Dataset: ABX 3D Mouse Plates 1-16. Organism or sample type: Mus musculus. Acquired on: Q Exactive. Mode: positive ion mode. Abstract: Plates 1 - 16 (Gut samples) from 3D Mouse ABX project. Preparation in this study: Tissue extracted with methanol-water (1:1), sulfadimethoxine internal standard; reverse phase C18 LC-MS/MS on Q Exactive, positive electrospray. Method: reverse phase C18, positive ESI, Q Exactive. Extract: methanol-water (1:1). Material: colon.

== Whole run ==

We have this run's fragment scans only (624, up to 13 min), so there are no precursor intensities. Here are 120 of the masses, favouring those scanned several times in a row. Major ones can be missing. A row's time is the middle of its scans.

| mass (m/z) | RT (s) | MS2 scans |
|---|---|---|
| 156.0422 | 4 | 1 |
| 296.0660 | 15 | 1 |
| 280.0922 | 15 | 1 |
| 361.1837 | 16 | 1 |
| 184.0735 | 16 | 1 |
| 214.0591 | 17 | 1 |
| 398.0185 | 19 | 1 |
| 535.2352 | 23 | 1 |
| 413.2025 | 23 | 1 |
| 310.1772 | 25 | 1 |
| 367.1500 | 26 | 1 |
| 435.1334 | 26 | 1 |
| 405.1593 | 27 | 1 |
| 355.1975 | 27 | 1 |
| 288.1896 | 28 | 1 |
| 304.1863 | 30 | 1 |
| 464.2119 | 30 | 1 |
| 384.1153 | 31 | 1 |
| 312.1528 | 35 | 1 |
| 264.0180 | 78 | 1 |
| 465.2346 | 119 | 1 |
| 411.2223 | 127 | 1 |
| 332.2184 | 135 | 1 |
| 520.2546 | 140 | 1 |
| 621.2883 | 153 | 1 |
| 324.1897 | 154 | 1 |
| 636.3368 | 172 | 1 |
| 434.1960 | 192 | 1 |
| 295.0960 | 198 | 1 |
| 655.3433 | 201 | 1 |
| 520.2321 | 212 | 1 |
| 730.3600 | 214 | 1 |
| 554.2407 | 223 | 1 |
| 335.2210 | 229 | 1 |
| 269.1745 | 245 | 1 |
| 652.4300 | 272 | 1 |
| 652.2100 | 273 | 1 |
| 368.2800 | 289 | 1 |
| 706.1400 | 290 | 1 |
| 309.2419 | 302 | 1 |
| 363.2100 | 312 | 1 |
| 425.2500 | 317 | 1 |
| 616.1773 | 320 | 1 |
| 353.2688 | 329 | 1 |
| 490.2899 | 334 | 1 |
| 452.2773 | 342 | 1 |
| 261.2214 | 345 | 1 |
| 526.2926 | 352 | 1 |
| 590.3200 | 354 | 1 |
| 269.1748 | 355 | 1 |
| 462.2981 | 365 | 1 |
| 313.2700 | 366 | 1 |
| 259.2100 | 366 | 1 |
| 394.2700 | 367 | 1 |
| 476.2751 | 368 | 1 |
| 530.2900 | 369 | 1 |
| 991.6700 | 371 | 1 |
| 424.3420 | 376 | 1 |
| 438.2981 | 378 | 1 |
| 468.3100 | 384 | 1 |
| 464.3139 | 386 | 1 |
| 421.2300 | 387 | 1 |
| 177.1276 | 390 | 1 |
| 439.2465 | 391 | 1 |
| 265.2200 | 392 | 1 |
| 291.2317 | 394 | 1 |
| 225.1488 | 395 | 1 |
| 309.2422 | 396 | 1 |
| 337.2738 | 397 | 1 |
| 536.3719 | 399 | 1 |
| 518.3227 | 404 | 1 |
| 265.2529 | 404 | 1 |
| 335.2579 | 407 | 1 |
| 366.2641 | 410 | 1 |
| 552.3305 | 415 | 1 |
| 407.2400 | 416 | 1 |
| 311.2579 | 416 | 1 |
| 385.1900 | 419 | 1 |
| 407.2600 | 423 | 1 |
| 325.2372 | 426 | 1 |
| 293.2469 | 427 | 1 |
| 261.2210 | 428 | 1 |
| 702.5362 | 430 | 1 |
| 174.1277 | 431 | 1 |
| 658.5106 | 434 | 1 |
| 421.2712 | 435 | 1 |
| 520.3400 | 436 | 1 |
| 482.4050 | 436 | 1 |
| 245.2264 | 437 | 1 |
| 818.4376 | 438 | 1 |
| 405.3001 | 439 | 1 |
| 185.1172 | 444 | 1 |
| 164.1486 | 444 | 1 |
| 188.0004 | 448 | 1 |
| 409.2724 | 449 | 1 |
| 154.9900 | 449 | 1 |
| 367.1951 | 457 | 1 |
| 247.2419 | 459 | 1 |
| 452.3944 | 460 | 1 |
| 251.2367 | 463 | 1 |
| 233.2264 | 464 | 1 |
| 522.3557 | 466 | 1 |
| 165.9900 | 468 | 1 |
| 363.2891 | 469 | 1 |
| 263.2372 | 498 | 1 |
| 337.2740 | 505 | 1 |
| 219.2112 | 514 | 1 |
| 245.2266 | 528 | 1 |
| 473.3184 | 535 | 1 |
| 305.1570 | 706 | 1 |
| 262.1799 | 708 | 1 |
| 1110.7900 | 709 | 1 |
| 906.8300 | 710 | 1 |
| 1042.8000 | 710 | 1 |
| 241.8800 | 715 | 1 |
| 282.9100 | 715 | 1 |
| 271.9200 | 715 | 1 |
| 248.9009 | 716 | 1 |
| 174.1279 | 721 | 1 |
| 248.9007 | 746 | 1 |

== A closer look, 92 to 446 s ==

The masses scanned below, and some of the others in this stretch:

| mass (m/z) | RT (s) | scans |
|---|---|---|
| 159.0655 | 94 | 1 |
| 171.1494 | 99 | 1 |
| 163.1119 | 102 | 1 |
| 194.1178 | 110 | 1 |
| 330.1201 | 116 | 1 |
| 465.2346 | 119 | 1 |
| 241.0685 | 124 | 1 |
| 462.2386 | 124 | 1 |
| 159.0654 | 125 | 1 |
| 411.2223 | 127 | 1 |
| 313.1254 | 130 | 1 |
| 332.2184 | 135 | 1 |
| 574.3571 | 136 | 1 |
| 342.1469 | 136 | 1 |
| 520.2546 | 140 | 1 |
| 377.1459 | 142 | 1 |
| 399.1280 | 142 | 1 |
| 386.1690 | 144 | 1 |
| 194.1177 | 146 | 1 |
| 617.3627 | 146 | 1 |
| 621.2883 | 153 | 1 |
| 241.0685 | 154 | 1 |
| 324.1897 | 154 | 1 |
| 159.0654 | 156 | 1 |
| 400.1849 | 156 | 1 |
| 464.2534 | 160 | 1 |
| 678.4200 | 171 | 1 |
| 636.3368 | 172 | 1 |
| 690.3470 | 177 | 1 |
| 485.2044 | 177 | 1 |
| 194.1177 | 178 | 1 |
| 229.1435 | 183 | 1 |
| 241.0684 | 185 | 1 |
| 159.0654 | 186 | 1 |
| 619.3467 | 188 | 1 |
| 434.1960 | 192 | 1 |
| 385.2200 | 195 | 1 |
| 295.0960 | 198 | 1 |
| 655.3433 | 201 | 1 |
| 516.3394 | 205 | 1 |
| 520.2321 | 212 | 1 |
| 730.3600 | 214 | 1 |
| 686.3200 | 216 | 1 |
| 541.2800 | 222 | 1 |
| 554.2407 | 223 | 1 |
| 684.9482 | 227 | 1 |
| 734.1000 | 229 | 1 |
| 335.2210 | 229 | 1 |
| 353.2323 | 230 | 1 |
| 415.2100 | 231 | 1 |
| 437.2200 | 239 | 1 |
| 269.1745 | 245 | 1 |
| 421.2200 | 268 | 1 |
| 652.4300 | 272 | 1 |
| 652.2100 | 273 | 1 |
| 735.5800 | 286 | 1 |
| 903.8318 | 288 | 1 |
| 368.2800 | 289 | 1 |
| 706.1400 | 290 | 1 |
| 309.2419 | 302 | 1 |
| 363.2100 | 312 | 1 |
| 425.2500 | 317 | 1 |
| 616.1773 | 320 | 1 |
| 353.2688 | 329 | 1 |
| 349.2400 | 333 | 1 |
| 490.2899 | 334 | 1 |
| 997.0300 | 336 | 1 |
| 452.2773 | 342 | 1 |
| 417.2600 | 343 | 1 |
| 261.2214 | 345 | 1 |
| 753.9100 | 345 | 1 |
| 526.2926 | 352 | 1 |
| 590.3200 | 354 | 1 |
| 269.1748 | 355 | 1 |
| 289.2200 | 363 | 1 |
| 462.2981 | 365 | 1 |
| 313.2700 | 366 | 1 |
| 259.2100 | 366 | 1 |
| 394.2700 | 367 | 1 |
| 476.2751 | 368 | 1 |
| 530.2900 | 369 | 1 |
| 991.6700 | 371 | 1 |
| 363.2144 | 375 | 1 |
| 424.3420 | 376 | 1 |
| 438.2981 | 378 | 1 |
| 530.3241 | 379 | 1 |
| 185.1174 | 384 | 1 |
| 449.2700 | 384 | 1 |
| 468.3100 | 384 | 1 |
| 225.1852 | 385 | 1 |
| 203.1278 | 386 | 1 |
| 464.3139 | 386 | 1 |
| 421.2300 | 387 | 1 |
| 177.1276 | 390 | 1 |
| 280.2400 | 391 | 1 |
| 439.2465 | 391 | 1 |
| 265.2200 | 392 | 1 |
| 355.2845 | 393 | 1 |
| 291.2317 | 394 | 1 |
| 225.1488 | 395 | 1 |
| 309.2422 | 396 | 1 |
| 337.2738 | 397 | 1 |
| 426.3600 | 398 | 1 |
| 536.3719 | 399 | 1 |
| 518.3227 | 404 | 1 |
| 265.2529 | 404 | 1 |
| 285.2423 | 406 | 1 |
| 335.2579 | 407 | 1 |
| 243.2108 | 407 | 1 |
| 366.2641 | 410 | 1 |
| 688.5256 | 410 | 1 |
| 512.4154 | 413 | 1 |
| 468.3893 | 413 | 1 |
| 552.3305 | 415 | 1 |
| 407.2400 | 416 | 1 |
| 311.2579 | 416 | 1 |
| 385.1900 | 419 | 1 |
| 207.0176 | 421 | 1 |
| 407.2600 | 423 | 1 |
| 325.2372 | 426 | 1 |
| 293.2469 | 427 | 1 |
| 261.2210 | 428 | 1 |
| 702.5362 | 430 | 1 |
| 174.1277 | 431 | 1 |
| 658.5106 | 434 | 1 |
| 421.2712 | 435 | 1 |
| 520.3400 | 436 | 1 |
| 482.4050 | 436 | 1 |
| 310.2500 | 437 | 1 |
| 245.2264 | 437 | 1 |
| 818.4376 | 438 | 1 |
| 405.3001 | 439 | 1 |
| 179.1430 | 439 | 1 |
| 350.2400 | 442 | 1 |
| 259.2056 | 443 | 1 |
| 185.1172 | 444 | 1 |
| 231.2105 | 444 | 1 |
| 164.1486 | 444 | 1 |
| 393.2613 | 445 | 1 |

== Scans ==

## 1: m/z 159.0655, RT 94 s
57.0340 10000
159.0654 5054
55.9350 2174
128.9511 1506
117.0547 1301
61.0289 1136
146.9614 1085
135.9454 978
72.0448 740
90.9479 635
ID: Tentative composition C7H11O4+. Possibly formed in the source. (p = 0.74).
Peak assignments: 57.0340: C3H5O+; 61.0289: C2H5O2+ (C5H6O2 lost); 117.0547: C5H9O3+ (C2H2O lost); 159.0654: precursor

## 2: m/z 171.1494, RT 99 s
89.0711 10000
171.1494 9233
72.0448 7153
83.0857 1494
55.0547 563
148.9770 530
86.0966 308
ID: C9H19N2O+; most likely C9H18N2O as [M+H]+. No structure assigned. (p = 0.90).
Peak assignments: 55.0547: C4H7+; 72.0448: C3H6NO+ (C6H13N lost); 83.0857: C6H11+ (C3H8N2O lost); 89.0711: C3H9N2O+ (C6H10 lost); 171.1494: precursor
Structure candidates for C9H18N2O [M+H]+, most likely first: 0.28 3-Cyclohexyl-1,1-dimethylurea, CN(C)C(=O)NC1CCCCC1; 0.72 something else

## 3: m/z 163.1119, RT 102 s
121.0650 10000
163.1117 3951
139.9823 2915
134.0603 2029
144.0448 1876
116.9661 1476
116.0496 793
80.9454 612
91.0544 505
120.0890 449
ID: C11H15O+; most likely C11H14O as [M+H]+. No structure assigned. (p = 0.87).
Peak assignments: 91.0544: C7H7+ (C4H8O lost); 121.0650: C8H9O+ (C3H6 lost); 163.1117: precursor
Structure candidates for C11H14O [M+H]+, most likely first: 0.44 4'-Isopropylacetophenone, CC(=O)c1ccc(C(C)C)cc1; 0.56 something else

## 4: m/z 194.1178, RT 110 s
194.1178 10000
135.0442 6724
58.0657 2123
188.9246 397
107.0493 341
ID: [M]+ of C11H16NO2; best candidate, uncertain: (4-carboxyphenyl)methyl-trimethylazanium, C[N+](C)(C)Cc1ccc(C(=O)O)cc1. (p = 0.58).
Peak assignments: 58.0657: C3H8N+; 107.0493: C7H7O+ (C4H9NO lost); 135.0442: C8H7O2+ (C3H9N lost); 194.1178: precursor
Structure candidates for C11H16NO2 [M]+, most likely first: 0.58 (4-carboxyphenyl)methyl-trimethylazanium, C[N+](C)(C)Cc1ccc(C(=O)O)cc1; 0.06 (3-carboxyphenyl)methyl-trimethylazanium, C[N+](C)(C)Cc1cccc(C(=O)O)c1; 0.36 something else

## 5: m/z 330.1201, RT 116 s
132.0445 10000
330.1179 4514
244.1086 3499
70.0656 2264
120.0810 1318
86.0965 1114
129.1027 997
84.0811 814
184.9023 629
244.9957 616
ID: Tentative formulas, best first: C15H16N5O4+, score 0.78. The first would be C15H15N5O4 as [M+H]+. Under C15H16N5O4+: fragments: 244.1086 C13H14N3O2+, 132.0445 C8H6NO+, 120.0810 C8H10N+, 84.0811 C5H10N+, 70.0656 C4H8N+.

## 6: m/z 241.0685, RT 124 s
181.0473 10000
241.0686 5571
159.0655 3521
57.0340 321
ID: [M+Na]+ of C9H14O6; best candidate, uncertain: triacetin, CC(=O)OCC(COC(C)=O)OC(C)=O. (p = 0.69).
Peak assignments: 159.0655: C7H11O4+ (C2H3NaO2 lost); 181.0473: C7H10NaO4+ (C2H4O2 lost); 241.0686: precursor
Structure candidates for C9H14O6 [M+Na]+, most likely first: 0.69 triacetin, CC(=O)OCC(COC(C)=O)OC(C)=O; 0.31 something else

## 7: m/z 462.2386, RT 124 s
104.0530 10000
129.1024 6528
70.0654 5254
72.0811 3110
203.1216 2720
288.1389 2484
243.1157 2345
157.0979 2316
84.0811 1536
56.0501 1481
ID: Tentative composition C19H36N5O6S+. (p = 0.53).
Peak assignments: 56.0501: C3H6N+; 70.0654: C4H8N+; 72.0811: C4H10N+; 84.0811: C5H10N+; 104.0530: C4H10NS+; 129.1024: C6H13N2O+; 157.0979: C7H13N2O2+; 203.1216: C9H19N2OS+; 243.1157: C11H19N2O2S+; 288.1389: C12H22N3O3S+

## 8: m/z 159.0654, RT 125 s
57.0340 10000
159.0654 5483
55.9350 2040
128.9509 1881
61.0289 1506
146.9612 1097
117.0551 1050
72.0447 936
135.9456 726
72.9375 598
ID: Tentative composition C7H11O4+. Possibly formed in the source. (p = 0.74).
Peak assignments: 57.0340: C3H5O+; 61.0289: C2H5O2+ (C5H6O2 lost); 117.0551: C5H9O3+ (C2H2O lost); 159.0654: precursor

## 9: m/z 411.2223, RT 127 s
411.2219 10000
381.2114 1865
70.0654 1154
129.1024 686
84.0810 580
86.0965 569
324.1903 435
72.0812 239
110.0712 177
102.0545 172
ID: Tentative composition C17H32N4NaO6+. (p = 0.65).
Peak assignments: 70.0654: C4H8N+; 72.0812: C4H10N+; 84.0810: C5H10N+; 86.0965: C5H12N+; 102.0545: C4H8NO2+; 110.0712: C5H8N3+; 129.1024: C6H13N2O+; 324.1903: C14H27N3NaO4+ (C3H5NO2 lost); 381.2114: C16H30N4NaO5+ (CH2O lost); 411.2219: precursor

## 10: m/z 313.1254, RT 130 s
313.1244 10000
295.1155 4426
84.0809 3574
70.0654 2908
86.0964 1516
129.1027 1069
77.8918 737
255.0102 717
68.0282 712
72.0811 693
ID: Formula only (level 4): C11H16N6O5, [M+H]+.
Peak assignments: 70.0654: C4H8N+; 72.0811: C4H10N+; 84.0809: C5H10N+; 86.0964: C5H12N+; 129.1027: C6H13N2O+; 295.1155: C11H15N6O4+ (H2O lost); 313.1244: precursor

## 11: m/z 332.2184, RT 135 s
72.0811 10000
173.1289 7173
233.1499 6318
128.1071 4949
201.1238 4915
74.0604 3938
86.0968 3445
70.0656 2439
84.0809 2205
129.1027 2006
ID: C15H30N3O5+; most likely C15H29N3O5 as [M+H]+. No structure assigned. (p = 0.98).
Peak assignments: 70.0656: C4H8N+; 72.0811: C4H10N+; 74.0604: C3H8NO+; 84.0809: C5H10N+; 86.0968: C5H12N+; 128.1071: C7H14NO+; 129.1027: C6H13N2O+; 173.1289: C8H17N2O2+; 201.1238: C9H17N2O3+; 233.1499: C10H21N2O4+ (C5H9NO lost)
Structure candidates for C15H29N3O5 [M+H]+, most likely first: 0.16 Val-Thr-Leu, CC(C)CC(NC(=O)C(NC(=O)C(N)C(C)C)C(C)O)C(=O)O; 0.06 Val-Thr-Ile, CCC(C)C(NC(=O)C(NC(=O)C(N)C(C)C)C(C)O)C(=O)O; 0.78 something else

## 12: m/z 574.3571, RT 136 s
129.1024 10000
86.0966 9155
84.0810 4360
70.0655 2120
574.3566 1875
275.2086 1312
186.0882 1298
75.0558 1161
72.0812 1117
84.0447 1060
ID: Tentative composition C25H48N7O8+. (p = 0.59).
Peak assignments: 70.0655: C4H8N+; 72.0812: C4H10N+; 75.0558: C2H7N2O+; 84.0447: C4H6NO+; 84.0810: C5H10N+; 86.0966: C5H12N+; 129.1024: C6H13N2O+; 186.0882: C7H12N3O3+; 275.2086: C12H27N4O3+; 574.3566: precursor

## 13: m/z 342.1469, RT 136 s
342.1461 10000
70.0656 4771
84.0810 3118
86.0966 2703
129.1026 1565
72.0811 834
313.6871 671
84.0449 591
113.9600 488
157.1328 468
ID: Tentative composition C13H25N3NaO4S+. This ion alone may not settle the call. (p = 0.61).
Peak assignments: 70.0656: C4H8N+; 72.0811: C4H10N+; 84.0449: C4H6NO+; 84.0810: C5H10N+; 86.0966: C5H12N+; 129.1026: C6H13N2O+; 157.1328: C8H17N2O+; 342.1461: precursor

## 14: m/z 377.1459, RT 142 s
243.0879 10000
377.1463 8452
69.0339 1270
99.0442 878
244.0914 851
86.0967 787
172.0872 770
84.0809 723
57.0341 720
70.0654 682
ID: Level 2: Riboflavin | C17H20N4O6 | [M+H]+ | Cc1cc2nc3c(O)nc(=O)nc-3n(CC(O)C(O)C(O)CO)c2cc1C.
Peak assignments: 57.0341: C3H5O+; 69.0339: C4H5O+; 99.0442: C5H7O2+; 172.0872: C10H10N3+; 243.0879: C12H11N4O2+ (*n1c2nc(=O)nc(O)c-2nc2cc(C)c(C)cc21); 377.1463: precursor

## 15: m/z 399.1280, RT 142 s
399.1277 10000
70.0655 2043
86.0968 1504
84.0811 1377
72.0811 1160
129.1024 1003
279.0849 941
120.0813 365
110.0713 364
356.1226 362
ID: Appears at about the same time as scan 14, and together they fit one molecule, C17H20N4O6, as [M+H]+ there and [M+Na]+ here. Likely Riboflavin, Cc1cc2nc3c(=O)[nH]c(=O)nc-3n(CC(O)C(O)C(O)CO)c2cc1C (C17H20N4O6, [M+Na]+). (p = 0.82).
Peak assignments: 70.0655: C4H8N+; 72.0811: C4H10N+; 84.0811: C5H10N+; 86.0968: C5H12N+; 110.0713: C5H8N3+; 120.0813: C8H10N+; 129.1024: C6H13N2O+; 356.1226: C16H19N3NaO5+ (HNCO lost); 399.1277: precursor
Structure candidates for C17H20N4O6 [M+Na]+, most likely first: 0.82 Riboflavin, Cc1cc2nc3c(=O)[nH]c(=O)nc-3n(CC(O)C(O)C(O)CO)c2cc1C; 0.18 something else

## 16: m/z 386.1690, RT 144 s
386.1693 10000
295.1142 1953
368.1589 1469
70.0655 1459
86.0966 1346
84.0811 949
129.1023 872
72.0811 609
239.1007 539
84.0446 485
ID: Tentative composition C18H25N3NaO5+. This ion alone may not settle the call. (p = 0.70).
Peak assignments: 70.0655: C4H8N+; 72.0811: C4H10N+; 84.0446: C4H6NO+; 84.0811: C5H10N+; 86.0966: C5H12N+; 129.1023: C6H13N2O+; 239.1007: C9H16N2NaO4+; 295.1142: C11H18N3NaO5+•; 368.1589: C18H23N3NaO4+ (H2O lost); 386.1693: precursor

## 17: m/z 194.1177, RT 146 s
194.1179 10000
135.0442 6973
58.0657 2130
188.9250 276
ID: [M]+ of C11H16NO2; best candidate, uncertain: (4-carboxyphenyl)methyl-trimethylazanium, C[N+](C)(C)Cc1ccc(C(=O)O)cc1. (p = 0.58).
Peak assignments: 58.0657: C3H8N+; 135.0442: C8H7O2+ (C3H9N lost); 194.1179: precursor
Structure candidates for C11H16NO2 [M]+, most likely first: 0.58 (4-carboxyphenyl)methyl-trimethylazanium, C[N+](C)(C)Cc1ccc(C(=O)O)cc1; 0.06 (3-carboxyphenyl)methyl-trimethylazanium, C[N+](C)(C)Cc1cccc(C(=O)O)c1; 0.36 something else

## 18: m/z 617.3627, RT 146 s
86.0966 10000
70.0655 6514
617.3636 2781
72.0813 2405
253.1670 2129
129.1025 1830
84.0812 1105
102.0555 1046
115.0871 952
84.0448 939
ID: C26H49N8O9+; most likely C26H48N8O9 as [M+H]+. No structure assigned. (p = 0.76).
Peak assignments: 70.0655: C4H8N+; 72.0813: C4H10N+; 84.0448: C4H6NO+; 84.0812: C5H10N+; 86.0966: C5H12N+; 102.0555: C4H8NO2+; 115.0871: C5H11N2O+; 129.1025: C6H13N2O+; 253.1670: C12H21N4O2+; 617.3636: precursor

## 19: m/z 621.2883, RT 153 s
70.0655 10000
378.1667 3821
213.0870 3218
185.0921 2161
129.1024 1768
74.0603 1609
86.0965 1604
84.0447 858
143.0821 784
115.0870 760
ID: Tentative composition C26H42N6NaO10+. This ion alone may not settle the call. (p = 0.55).
Peak assignments: 70.0655: C4H8N+; 74.0603: C3H8NO+; 84.0447: C4H6NO+; 86.0965: C5H12N+; 115.0870: C5H11N2O+; 129.1024: C6H13N2O+; 143.0821: C6H11N2O2+; 185.0921: C8H13N2O3+

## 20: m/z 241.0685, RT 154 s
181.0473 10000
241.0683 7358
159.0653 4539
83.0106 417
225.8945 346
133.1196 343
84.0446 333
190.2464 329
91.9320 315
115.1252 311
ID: [M+Na]+ of C9H14O6; best candidate, uncertain: triacetin, CC(=O)OCC(COC(C)=O)OC(C)=O. (p = 0.69). Class: Glycerolipids.
Peak assignments: 83.0106: C2H4NaO2+; 159.0653: C7H11O4+ (C2H3NaO2 lost); 181.0473: C7H10NaO4+ (C2H4O2 lost); 241.0683: precursor
Structure candidates for C9H14O6 [M+Na]+, most likely first: 0.69 triacetin, CC(=O)OCC(COC(C)=O)OC(C)=O; 0.31 something else

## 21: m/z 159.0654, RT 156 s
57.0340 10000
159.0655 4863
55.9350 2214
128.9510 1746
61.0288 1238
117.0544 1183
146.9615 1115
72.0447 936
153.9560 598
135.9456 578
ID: Tentative composition C7H11O4+. Possibly formed in the source. (p = 0.74).
Peak assignments: 57.0340: C3H5O+; 61.0288: C2H5O2+ (C5H6O2 lost); 117.0544: C5H9O3+ (C2H2O lost); 159.0655: precursor

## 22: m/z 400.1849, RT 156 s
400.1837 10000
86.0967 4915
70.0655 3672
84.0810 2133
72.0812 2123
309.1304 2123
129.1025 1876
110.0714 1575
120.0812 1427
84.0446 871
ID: Tentative composition C19H27N3NaO5+. A better scan would help confirm this. (p = 0.70).
Peak assignments: 70.0655: C4H8N+; 72.0812: C4H10N+; 84.0446: C4H6NO+; 84.0810: C5H10N+; 86.0967: C5H12N+; 110.0714: C5H8N3+; 120.0812: C8H10N+; 129.1025: C6H13N2O+; 309.1304: C12H20N3NaO5+•; 400.1837: precursor

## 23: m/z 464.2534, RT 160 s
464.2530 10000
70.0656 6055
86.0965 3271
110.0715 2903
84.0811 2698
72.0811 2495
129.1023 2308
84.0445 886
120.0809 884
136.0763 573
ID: Tentative composition C25H35N3NaO4+. This ion alone may not settle the call. (p = 0.59).
Peak assignments: 70.0656: C4H8N+; 72.0811: C4H10N+; 84.0445: C4H6NO+; 84.0811: C5H10N+; 86.0965: C5H12N+; 110.0715: C5H8N3+; 120.0809: C8H10N+; 129.1023: C6H13N2O+; 136.0763: C8H10NO+; 464.2530: precursor

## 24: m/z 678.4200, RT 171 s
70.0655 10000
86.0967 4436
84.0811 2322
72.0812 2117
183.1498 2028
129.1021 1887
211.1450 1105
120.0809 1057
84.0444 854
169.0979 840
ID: Tentative composition C33H56N7O8+. This ion alone may not settle the call. (p = 0.65).
Peak assignments: 70.0655: C4H8N+; 72.0812: C4H10N+; 84.0444: C4H6NO+; 84.0811: C5H10N+; 86.0967: C5H12N+; 120.0809: C8H10N+; 129.1021: C6H13N2O+; 169.0979: C8H13N2O2+; 183.1498: C10H19N2O+; 211.1450: C11H19N2O2+

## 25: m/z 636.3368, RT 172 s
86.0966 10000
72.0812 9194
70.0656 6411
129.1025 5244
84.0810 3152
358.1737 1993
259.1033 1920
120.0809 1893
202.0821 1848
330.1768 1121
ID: Tentative composition C29H46N7O9+. (p = 0.55).
Peak assignments: 70.0656: C4H8N+; 72.0812: C4H10N+; 84.0810: C5H10N+; 86.0966: C5H12N+; 120.0809: C8H10N+; 129.1025: C6H13N2O+; 202.0821: C7H12N3O4+

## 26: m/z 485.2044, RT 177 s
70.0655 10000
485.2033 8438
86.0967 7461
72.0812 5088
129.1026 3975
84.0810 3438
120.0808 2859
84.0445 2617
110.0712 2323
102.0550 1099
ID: Low-mass fragments fit 129.1026 C6H13N2O+, 120.0808 C8H10N+, 110.0712 C5H8N3+, 102.0550 C4H8NO2+, 86.0967 C5H12N+, 84.0810 C5H10N+, 84.0445 C4H6NO+, 72.0812 C4H10N+, 70.0655 C4H8N+. Often a marker: 120.0808 (phenylalanine immonium), 110.0712 (histidine immonium), 86.0967 (leucine or isoleucine immonium); isomers are possible.

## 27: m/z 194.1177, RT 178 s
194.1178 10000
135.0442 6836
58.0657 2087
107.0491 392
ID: [M]+ of C11H16NO2; best candidate, uncertain: (4-carboxyphenyl)methyl-trimethylazanium, C[N+](C)(C)Cc1ccc(C(=O)O)cc1. (p = 0.58).
Peak assignments: 58.0657: C3H8N+; 107.0491: C7H7O+ (C4H9NO lost); 135.0442: C8H7O2+ (C3H9N lost); 194.1178: precursor
Structure candidates for C11H16NO2 [M]+, most likely first: 0.58 (4-carboxyphenyl)methyl-trimethylazanium, C[N+](C)(C)Cc1ccc(C(=O)O)cc1; 0.06 (3-carboxyphenyl)methyl-trimethylazanium, C[N+](C)(C)Cc1cccc(C(=O)O)c1; 0.36 something else

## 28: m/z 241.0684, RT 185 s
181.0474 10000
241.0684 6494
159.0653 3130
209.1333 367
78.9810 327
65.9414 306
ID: [M+Na]+ of C9H14O6; best candidate, uncertain: triacetin, CC(=O)OCC(COC(C)=O)OC(C)=O. (p = 0.55).
Peak assignments: 159.0653: C7H11O4+ (C2H3NaO2 lost); 181.0474: C7H10NaO4+ (C2H4O2 lost); 241.0684: precursor
Structure candidates for C9H14O6 [M+Na]+, most likely first: 0.55 triacetin, CC(=O)OCC(COC(C)=O)OC(C)=O; 0.07 dimethyl 3-acetyloxypentanedioate, COC(=O)CC(CC(=O)OC)OC(C)=O; 0.38 something else

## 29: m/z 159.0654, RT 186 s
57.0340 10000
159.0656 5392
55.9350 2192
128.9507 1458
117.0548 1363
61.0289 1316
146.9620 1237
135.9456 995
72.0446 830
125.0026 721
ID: Tentative composition C7H11O4+. Possibly formed in the source. (p = 0.74).
Peak assignments: 57.0340: C3H5O+; 61.0289: C2H5O2+ (C5H6O2 lost); 117.0548: C5H9O3+ (C2H2O lost); 159.0656: precursor

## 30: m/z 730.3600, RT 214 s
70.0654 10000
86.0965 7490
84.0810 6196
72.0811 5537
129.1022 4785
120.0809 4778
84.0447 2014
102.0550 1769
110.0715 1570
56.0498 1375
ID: Low-mass fragments fit 129.1022 C6H13N2O+, 120.0809 C8H10N+, 110.0715 C5H8N3+, 102.0550 C4H8NO2+, 86.0965 C5H12N+, 84.0810 C5H10N+, 84.0447 C4H6NO+, 72.0811 C4H10N+, 70.0654 C4H8N+, 56.0498 C3H6N+. Often a marker: 120.0809 (phenylalanine immonium), 110.0715 (histidine immonium), 86.0965 (leucine or isoleucine immonium); isomers are possible.

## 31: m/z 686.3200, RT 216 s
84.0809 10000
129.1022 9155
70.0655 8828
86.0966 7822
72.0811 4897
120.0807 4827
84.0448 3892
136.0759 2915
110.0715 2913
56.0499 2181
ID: Low-mass fragments fit 136.0759 C8H10NO+, 129.1022 C6H13N2O+, 120.0807 C8H10N+, 110.0715 C5H8N3+, 86.0966 C5H12N+, 84.0809 C5H10N+, 84.0448 C4H6NO+, 72.0811 C4H10N+, 70.0655 C4H8N+, 56.0499 C3H6N+. Often a marker: 136.0759 (tyrosine immonium), 120.0807 (phenylalanine immonium), 110.0715 (histidine immonium); isomers are possible.

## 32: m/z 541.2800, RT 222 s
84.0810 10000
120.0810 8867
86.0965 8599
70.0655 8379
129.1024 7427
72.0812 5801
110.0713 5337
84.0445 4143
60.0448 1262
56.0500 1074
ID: Low-mass fragments fit 129.1024 C6H13N2O+, 120.0810 C8H10N+, 110.0713 C5H8N3+, 86.0965 C5H12N+, 84.0810 C5H10N+, 84.0445 C4H6NO+, 72.0812 C4H10N+, 70.0655 C4H8N+, 60.0448 C2H6NO+, 56.0500 C3H6N+. Often a marker: 120.0810 (phenylalanine immonium), 110.0713 (histidine immonium), 86.0965 (leucine or isoleucine immonium); isomers are possible.

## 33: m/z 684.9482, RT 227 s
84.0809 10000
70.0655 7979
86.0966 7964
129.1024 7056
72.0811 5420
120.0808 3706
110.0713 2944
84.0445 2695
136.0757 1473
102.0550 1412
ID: Low-mass fragments fit 136.0757 C8H10NO+, 129.1024 C6H13N2O+, 120.0808 C8H10N+, 110.0713 C5H8N3+, 102.0550 C4H8NO2+, 86.0966 C5H12N+, 84.0809 C5H10N+, 84.0445 C4H6NO+, 72.0811 C4H10N+, 70.0655 C4H8N+. Often a marker: 120.0808 (phenylalanine immonium), 110.0713 (histidine immonium), 86.0966 (leucine or isoleucine immonium); isomers are possible.

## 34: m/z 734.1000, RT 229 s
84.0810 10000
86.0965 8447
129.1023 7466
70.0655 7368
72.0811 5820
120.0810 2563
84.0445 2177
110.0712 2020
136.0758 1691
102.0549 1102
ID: Low-mass fragments fit 136.0758 C8H10NO+, 129.1023 C6H13N2O+, 120.0810 C8H10N+, 110.0712 C5H8N3+, 102.0549 C4H8NO2+, 86.0965 C5H12N+, 84.0810 C5H10N+, 84.0445 C4H6NO+, 72.0811 C4H10N+, 70.0655 C4H8N+. Often a marker: 136.0758 (tyrosine immonium), 120.0810 (phenylalanine immonium), 110.0712 (histidine immonium); isomers are possible.

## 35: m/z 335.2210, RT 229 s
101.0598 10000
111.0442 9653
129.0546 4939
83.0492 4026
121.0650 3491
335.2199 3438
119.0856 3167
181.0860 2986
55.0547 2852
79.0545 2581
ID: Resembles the [M+H]+ spectrum of a known compound (CCC=CCC(O)C=CC1C(O)CC2OC(=CCCCC(=O)O)CC21, m/z 351.2166); the precursor differs by -O. Ion C20H31O4+, neutral C20H30O4. The scaffold is a hypothesis.
Peak assignments: 55.0547: C4H7+; 79.0545: C6H7+; 83.0492: C5H7O+; 101.0598: C5H9O2+; 111.0442: C6H7O2+; 119.0856: C9H11+; 121.0650: C8H9O+; 129.0546: C6H9O3+; 181.0860: C10H13O3+; 335.2199: precursor

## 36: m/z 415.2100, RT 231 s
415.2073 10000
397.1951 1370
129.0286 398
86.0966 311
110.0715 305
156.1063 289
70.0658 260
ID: Low-mass fragments fit 110.0715 C5H8N3+, 86.0966 C5H12N+. Often a marker: 110.0715 (histidine immonium), 86.0966 (leucine or isoleucine immonium); isomers are possible.

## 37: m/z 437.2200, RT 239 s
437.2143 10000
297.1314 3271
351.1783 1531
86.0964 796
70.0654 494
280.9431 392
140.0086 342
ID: Low-mass fragments fit 86.0964 C5H12N+, 70.0654 C4H8N+. Often a marker: 86.0964 (leucine or isoleucine immonium), 70.0654 (proline immonium); isomers are possible.

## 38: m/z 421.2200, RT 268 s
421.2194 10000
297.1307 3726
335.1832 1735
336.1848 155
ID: The ion is C21H34NaO7+. (p = 0.97).
Peak assignments: 297.1307: C13H22NaO6+; 335.1832: C17H28NaO5+ (C4H6O2 lost); 421.2194: precursor

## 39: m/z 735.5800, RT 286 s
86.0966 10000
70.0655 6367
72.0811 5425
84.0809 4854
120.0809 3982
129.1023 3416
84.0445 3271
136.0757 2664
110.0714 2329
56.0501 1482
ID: Low-mass fragments fit 136.0757 C8H10NO+, 129.1023 C6H13N2O+, 120.0809 C8H10N+, 110.0714 C5H8N3+, 86.0966 C5H12N+, 84.0809 C5H10N+, 84.0445 C4H6NO+, 72.0811 C4H10N+, 70.0655 C4H8N+, 56.0501 C3H6N+. Often a marker: 136.0757 (tyrosine immonium), 120.0809 (phenylalanine immonium), 110.0714 (histidine immonium); isomers are possible.

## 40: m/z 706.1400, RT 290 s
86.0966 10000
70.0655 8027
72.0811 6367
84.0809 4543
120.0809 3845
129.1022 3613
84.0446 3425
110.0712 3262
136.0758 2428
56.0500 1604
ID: Low-mass fragments fit 136.0758 C8H10NO+, 129.1022 C6H13N2O+, 120.0809 C8H10N+, 110.0712 C5H8N3+, 86.0966 C5H12N+, 84.0809 C5H10N+, 84.0446 C4H6NO+, 72.0811 C4H10N+, 70.0655 C4H8N+, 56.0500 C3H6N+. Often a marker: 136.0758 (tyrosine immonium), 120.0809 (phenylalanine immonium), 110.0712 (histidine immonium); isomers are possible.

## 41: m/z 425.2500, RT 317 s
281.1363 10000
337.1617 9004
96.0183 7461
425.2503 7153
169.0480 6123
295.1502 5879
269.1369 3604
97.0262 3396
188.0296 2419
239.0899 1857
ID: C21H38NaO7+; most likely C21H38O7 as [M+Na]+. No structure assigned. (p = 0.93).
Peak assignments: 97.0262: C3H6NaO2+; 169.0480: C6H10NaO4+; 239.0899: C10H16NaO5+; 269.1369: C12H22NaO5+; 281.1363: C13H22NaO5+; 337.1617: C16H26NaO6+ (C5H12O lost); 425.2503: precursor

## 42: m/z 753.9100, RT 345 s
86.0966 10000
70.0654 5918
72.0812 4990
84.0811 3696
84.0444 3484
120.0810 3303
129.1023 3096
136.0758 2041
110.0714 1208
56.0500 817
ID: Low-mass fragments fit 136.0758 C8H10NO+, 129.1023 C6H13N2O+, 120.0810 C8H10N+, 110.0714 C5H8N3+, 86.0966 C5H12N+, 84.0811 C5H10N+, 84.0444 C4H6NO+, 72.0812 C4H10N+, 70.0654 C4H8N+, 56.0500 C3H6N+. Often a marker: 136.0758 (tyrosine immonium), 120.0810 (phenylalanine immonium), 86.0966 (leucine or isoleucine immonium); isomers are possible.

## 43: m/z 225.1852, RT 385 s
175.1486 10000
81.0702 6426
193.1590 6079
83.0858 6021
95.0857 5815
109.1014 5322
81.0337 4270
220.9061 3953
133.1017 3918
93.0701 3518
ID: The ion is C14H25O2+. (p = 0.98).
Peak assignments: 81.0337: C5H5O+; 81.0702: C6H9+; 83.0858: C6H11+; 93.0701: C7H9+; 95.0857: C7H11+; 109.1014: C8H13+; 175.1486: C13H19+; 193.1590: C13H21O+ (CH4O lost)

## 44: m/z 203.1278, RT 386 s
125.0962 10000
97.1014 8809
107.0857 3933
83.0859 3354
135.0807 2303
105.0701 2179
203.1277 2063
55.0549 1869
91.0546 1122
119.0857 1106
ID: Tentatively COC(=O)CCCCCCCC(=O)O or a related isomer (C10H18O4, [M+H]+). (p = 0.51).
Peak assignments: 55.0549: C4H7+; 83.0859: C6H11+; 91.0546: C7H7+; 97.1014: C7H13+; 105.0701: C8H9+; 107.0857: C8H11+; 119.0857: C9H11+; 125.0962: C8H13O+ (C2H6O3 lost); 135.0807: C9H11O+; 203.1277: precursor
Structure candidates for C10H18O4 [M+H]+, most likely first: 0.50 COC(=O)CCCCCCCC(=O)O; 0.09 Sebacic acid, O=C(O)CCCCCCCCC(=O)O; 0.41 something else

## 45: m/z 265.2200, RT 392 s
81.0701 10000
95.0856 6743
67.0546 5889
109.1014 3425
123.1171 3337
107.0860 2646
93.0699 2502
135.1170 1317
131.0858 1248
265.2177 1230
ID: No annotation.

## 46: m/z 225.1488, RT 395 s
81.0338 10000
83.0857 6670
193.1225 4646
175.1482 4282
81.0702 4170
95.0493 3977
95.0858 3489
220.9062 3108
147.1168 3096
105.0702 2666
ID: C13H21O3+; most likely C13H20O3 as [M+H]+. No structure assigned. (p = 0.99).
Peak assignments: 81.0338: C5H5O+; 81.0702: C6H9+; 83.0857: C6H11+; 95.0493: C6H7O+; 95.0858: C7H11+; 105.0702: C8H9+; 147.1168: C11H15+ (C2H6O3 lost); 193.1225: C12H17O2+ (CH4O lost)
Structure candidates for C13H20O3 [M+H]+, most likely first: 0.46 methyl 8-(furan-2-yl)octanoate, COC(=O)CCCCCCCc1ccco1; 0.04 1-(furan-2-yl)-6-methoxy-6-methylheptan-3-one, COC(C)(C)CCC(=O)CCc1ccco1; 0.50 something else

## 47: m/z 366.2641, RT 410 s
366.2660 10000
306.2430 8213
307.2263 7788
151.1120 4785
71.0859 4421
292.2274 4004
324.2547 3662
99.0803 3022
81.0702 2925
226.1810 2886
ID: The ion is C21H36NO4+. (p = 0.99).
Peak assignments: 71.0859: C5H11+; 81.0702: C6H9+; 99.0803: C6H11O+; 151.1120: C10H15O+; 226.1810: C13H24NO2+; 292.2274: C18H30NO2+ (C3H6O2 lost); 306.2430: C19H32NO2+ (C2H4O2 lost); 307.2263: C19H31O3+ (C2H5NO lost); 324.2547: C19H34NO3+ (C2H2O lost); 366.2660: precursor

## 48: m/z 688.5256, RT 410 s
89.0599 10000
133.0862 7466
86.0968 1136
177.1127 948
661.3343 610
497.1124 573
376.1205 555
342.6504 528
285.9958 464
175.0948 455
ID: Low-mass fragments fit 133.0862 C6H13O3+, 89.0599 C4H9O2+, 86.0968 C5H12N+. Often a marker: 133.0862 (polyethylene glycol unit), 89.0599 (polyethylene glycol unit); isomers are possible.

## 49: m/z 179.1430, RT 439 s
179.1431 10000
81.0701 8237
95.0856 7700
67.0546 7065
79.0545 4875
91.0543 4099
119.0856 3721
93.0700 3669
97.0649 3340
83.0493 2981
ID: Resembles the [M+H-H2O]+ spectrum of FA 18:2 (m/z 263.2369); the precursor differs by -C6H12. That gives C12H19O+. The formula is firmer than the structure.
Peak assignments: 67.0546: C5H7+; 79.0545: C6H7+; 81.0701: C6H9+ (C6H10O lost); 83.0493: C5H7O+ (C7H12 lost); 91.0543: C7H7+ (C5H12O lost); 93.0700: C7H9+ (C5H10O lost); 95.0856: C7H11+ (C5H8O lost); 97.0649: C6H9O+ (C6H10 lost); 119.0856: C9H11+ (C3H8O lost); 179.1431: precursor

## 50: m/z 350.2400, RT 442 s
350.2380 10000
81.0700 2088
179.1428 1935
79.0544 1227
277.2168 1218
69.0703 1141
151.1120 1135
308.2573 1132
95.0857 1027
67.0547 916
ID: Low-mass fragments fit 151.1120 C10H15O+, 95.0857 C7H11+, 81.0700 C6H9+, 79.0544 C6H7+, 69.0703 C5H9+, 67.0547 C5H7+.

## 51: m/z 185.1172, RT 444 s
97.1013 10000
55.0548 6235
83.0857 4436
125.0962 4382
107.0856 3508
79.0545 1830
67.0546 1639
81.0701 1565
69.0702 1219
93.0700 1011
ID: The ion is C10H17O3+. (p = 1.00).
Peak assignments: 55.0548: C4H7+; 67.0546: C5H7+; 69.0702: C5H9+; 79.0545: C6H7+; 81.0701: C6H9+; 83.0857: C6H11+; 93.0700: C7H9+ (C3H8O3 lost); 97.1013: C7H13+ (C3H4O3 lost); 107.0856: C8H11+ (C2H6O3 lost); 125.0962: C8H13O+ (C2H4O2 lost)

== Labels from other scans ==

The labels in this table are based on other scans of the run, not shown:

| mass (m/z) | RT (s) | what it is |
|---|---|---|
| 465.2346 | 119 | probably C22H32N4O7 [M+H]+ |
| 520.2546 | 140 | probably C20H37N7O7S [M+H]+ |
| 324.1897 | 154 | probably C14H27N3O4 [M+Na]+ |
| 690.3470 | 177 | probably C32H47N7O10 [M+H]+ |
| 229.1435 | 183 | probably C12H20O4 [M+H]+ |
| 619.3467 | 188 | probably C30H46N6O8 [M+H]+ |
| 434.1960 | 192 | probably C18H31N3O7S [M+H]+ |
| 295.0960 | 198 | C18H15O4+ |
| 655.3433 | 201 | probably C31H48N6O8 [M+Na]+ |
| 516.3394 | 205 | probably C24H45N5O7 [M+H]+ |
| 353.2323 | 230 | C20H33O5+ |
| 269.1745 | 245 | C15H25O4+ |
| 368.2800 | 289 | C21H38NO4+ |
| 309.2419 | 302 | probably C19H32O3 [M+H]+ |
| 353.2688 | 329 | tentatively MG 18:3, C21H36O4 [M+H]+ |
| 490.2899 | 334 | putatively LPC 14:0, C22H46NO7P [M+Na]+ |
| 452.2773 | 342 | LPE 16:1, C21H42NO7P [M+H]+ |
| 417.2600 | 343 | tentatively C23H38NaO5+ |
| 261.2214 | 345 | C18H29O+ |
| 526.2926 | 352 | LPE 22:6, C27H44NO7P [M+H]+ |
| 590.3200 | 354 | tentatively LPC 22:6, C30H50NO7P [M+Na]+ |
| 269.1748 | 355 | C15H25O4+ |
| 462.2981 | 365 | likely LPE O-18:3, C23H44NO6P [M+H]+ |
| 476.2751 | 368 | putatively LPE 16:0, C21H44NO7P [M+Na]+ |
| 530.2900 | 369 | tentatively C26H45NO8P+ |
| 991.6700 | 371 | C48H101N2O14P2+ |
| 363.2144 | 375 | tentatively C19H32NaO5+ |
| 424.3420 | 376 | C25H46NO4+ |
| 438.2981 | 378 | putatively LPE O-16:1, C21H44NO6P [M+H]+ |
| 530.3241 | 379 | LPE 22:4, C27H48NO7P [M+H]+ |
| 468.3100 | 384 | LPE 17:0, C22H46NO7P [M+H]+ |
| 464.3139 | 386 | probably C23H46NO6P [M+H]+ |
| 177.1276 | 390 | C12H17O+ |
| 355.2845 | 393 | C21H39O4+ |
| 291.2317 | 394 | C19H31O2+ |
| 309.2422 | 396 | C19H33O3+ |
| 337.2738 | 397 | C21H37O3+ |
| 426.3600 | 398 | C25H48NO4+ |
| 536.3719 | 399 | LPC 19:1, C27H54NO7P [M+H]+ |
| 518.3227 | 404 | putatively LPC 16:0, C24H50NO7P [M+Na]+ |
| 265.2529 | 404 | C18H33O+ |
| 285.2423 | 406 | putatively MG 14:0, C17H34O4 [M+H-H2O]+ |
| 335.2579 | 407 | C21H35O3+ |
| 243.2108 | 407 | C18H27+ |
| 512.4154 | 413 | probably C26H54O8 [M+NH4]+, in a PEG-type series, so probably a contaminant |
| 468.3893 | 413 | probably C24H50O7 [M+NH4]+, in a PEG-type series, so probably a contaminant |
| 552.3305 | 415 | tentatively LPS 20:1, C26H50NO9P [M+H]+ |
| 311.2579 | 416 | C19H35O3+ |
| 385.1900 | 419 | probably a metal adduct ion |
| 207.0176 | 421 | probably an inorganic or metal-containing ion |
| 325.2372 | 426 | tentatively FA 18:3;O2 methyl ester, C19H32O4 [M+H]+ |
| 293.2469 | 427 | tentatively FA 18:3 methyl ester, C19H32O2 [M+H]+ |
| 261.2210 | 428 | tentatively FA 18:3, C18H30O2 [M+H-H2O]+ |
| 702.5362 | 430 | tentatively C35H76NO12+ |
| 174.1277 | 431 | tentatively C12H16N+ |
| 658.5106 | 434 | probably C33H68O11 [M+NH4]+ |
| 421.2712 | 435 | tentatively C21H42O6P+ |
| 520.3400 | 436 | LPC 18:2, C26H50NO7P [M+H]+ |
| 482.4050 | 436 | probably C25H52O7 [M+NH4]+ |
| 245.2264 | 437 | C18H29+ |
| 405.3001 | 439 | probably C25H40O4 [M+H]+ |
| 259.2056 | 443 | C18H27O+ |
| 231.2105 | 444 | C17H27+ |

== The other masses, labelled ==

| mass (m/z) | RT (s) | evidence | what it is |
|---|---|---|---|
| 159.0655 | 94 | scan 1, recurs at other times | tentatively C7H11O4+ (perhaps background, or a peak's tail) |
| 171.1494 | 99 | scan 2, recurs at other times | probably C9H18N2O [M+H]+ (perhaps background, or a peak's tail) |
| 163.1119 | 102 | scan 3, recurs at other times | probably C11H14O [M+H]+ (perhaps background, or a peak's tail) |
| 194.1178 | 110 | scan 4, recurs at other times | tentatively (4-carboxyphenyl)methyl-trimethylazanium, C11H16NO2 [M]+, usually a lab contaminant (perhaps background, or a peak's tail) |
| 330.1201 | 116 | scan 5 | unknown |
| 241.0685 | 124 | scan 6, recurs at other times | tentatively triacetin, C9H14O6 [M+Na]+ (perhaps background, or a peak's tail) |
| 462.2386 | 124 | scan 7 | tentatively C19H36N5O6S+ |
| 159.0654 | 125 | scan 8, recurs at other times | tentatively C7H11O4+ (perhaps background, or a peak's tail) |
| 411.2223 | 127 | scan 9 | tentatively C17H32N4NaO6+ |
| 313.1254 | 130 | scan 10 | probably C11H16N6O5 [M+H]+ |
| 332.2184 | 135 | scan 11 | probably C15H29N3O5 [M+H]+ |
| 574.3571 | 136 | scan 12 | tentatively C25H48N7O8+ |
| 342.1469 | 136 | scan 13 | tentatively C13H25N3NaO4S+ |
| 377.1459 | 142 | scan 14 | putatively Riboflavin, C17H20N4O6 [M+H]+ |
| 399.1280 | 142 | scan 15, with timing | probably [M+Na]+ of the molecule that gives 377.1459 (putatively Riboflavin) |
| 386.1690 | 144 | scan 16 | tentatively C18H25N3NaO5+ |
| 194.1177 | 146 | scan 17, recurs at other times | tentatively (4-carboxyphenyl)methyl-trimethylazanium, C11H16NO2 [M]+, usually a lab contaminant (perhaps background, or a peak's tail) |
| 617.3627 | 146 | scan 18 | probably C26H48N8O9 [M+H]+ |
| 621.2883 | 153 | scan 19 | tentatively C26H42N6NaO10+ |
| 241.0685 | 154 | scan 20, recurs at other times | tentatively triacetin, C9H14O6 [M+Na]+ (perhaps background, or a peak's tail) |
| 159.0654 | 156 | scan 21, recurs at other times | tentatively C7H11O4+ (perhaps background, or a peak's tail) |
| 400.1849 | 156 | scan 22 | tentatively C19H27N3NaO5+ |
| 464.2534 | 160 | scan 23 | tentatively C25H35N3NaO4+ |
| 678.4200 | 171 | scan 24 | tentatively C33H56N7O8+ |
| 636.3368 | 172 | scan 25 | tentatively C29H46N7O9+ |
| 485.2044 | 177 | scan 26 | unknown |
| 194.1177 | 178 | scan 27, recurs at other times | tentatively (4-carboxyphenyl)methyl-trimethylazanium, C11H16NO2 [M]+, usually a lab contaminant (perhaps background, or a peak's tail) |
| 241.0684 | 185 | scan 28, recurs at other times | tentatively triacetin, C9H14O6 [M+Na]+ (perhaps background, or a peak's tail) |
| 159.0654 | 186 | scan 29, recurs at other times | tentatively C7H11O4+ (perhaps background, or a peak's tail) |
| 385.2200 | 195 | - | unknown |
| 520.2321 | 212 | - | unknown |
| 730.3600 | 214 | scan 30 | unknown |
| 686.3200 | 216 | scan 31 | unknown |
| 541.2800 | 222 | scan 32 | unknown |
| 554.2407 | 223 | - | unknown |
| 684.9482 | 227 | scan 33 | unknown |
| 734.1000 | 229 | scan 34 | unknown |
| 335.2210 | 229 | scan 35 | probably C20H30O4 [M+H]+ |
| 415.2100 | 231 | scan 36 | unknown |
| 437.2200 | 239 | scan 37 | unknown |
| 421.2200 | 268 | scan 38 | C21H34NaO7+ |
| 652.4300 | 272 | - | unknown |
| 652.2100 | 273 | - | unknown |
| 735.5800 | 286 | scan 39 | unknown |
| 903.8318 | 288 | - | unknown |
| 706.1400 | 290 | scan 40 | unknown |
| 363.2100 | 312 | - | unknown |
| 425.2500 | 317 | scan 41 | probably C21H38O7 [M+Na]+ |
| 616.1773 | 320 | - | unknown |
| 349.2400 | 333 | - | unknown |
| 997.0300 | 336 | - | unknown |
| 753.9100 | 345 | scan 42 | unknown |
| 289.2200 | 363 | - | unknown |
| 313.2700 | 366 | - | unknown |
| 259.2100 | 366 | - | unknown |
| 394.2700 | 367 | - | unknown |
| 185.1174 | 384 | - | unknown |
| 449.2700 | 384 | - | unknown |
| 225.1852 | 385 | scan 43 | C14H25O2+ |
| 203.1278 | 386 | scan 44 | tentatively COC(=O)CCCCCCCC(=O)O or an isomer, C10H18O4 [M+H]+ |
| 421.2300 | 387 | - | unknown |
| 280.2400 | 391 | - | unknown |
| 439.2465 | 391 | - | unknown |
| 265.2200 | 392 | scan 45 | unknown |
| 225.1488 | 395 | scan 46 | probably C13H20O3 [M+H]+ |
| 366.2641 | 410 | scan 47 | C21H36NO4+ |
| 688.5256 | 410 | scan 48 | unknown |
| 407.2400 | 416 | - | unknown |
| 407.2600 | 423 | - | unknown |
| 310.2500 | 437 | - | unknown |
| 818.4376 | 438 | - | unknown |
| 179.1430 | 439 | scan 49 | C12H19O+ |
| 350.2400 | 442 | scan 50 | unknown |
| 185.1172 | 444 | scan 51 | C10H17O3+ |
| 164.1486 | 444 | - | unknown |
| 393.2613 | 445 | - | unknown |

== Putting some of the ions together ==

- At 142 s, 2 masses probably come from one molecule, putatively Riboflavin (C17H20N4O6): 377.1459 [M+H]+ and 399.1280 [M+Na]+.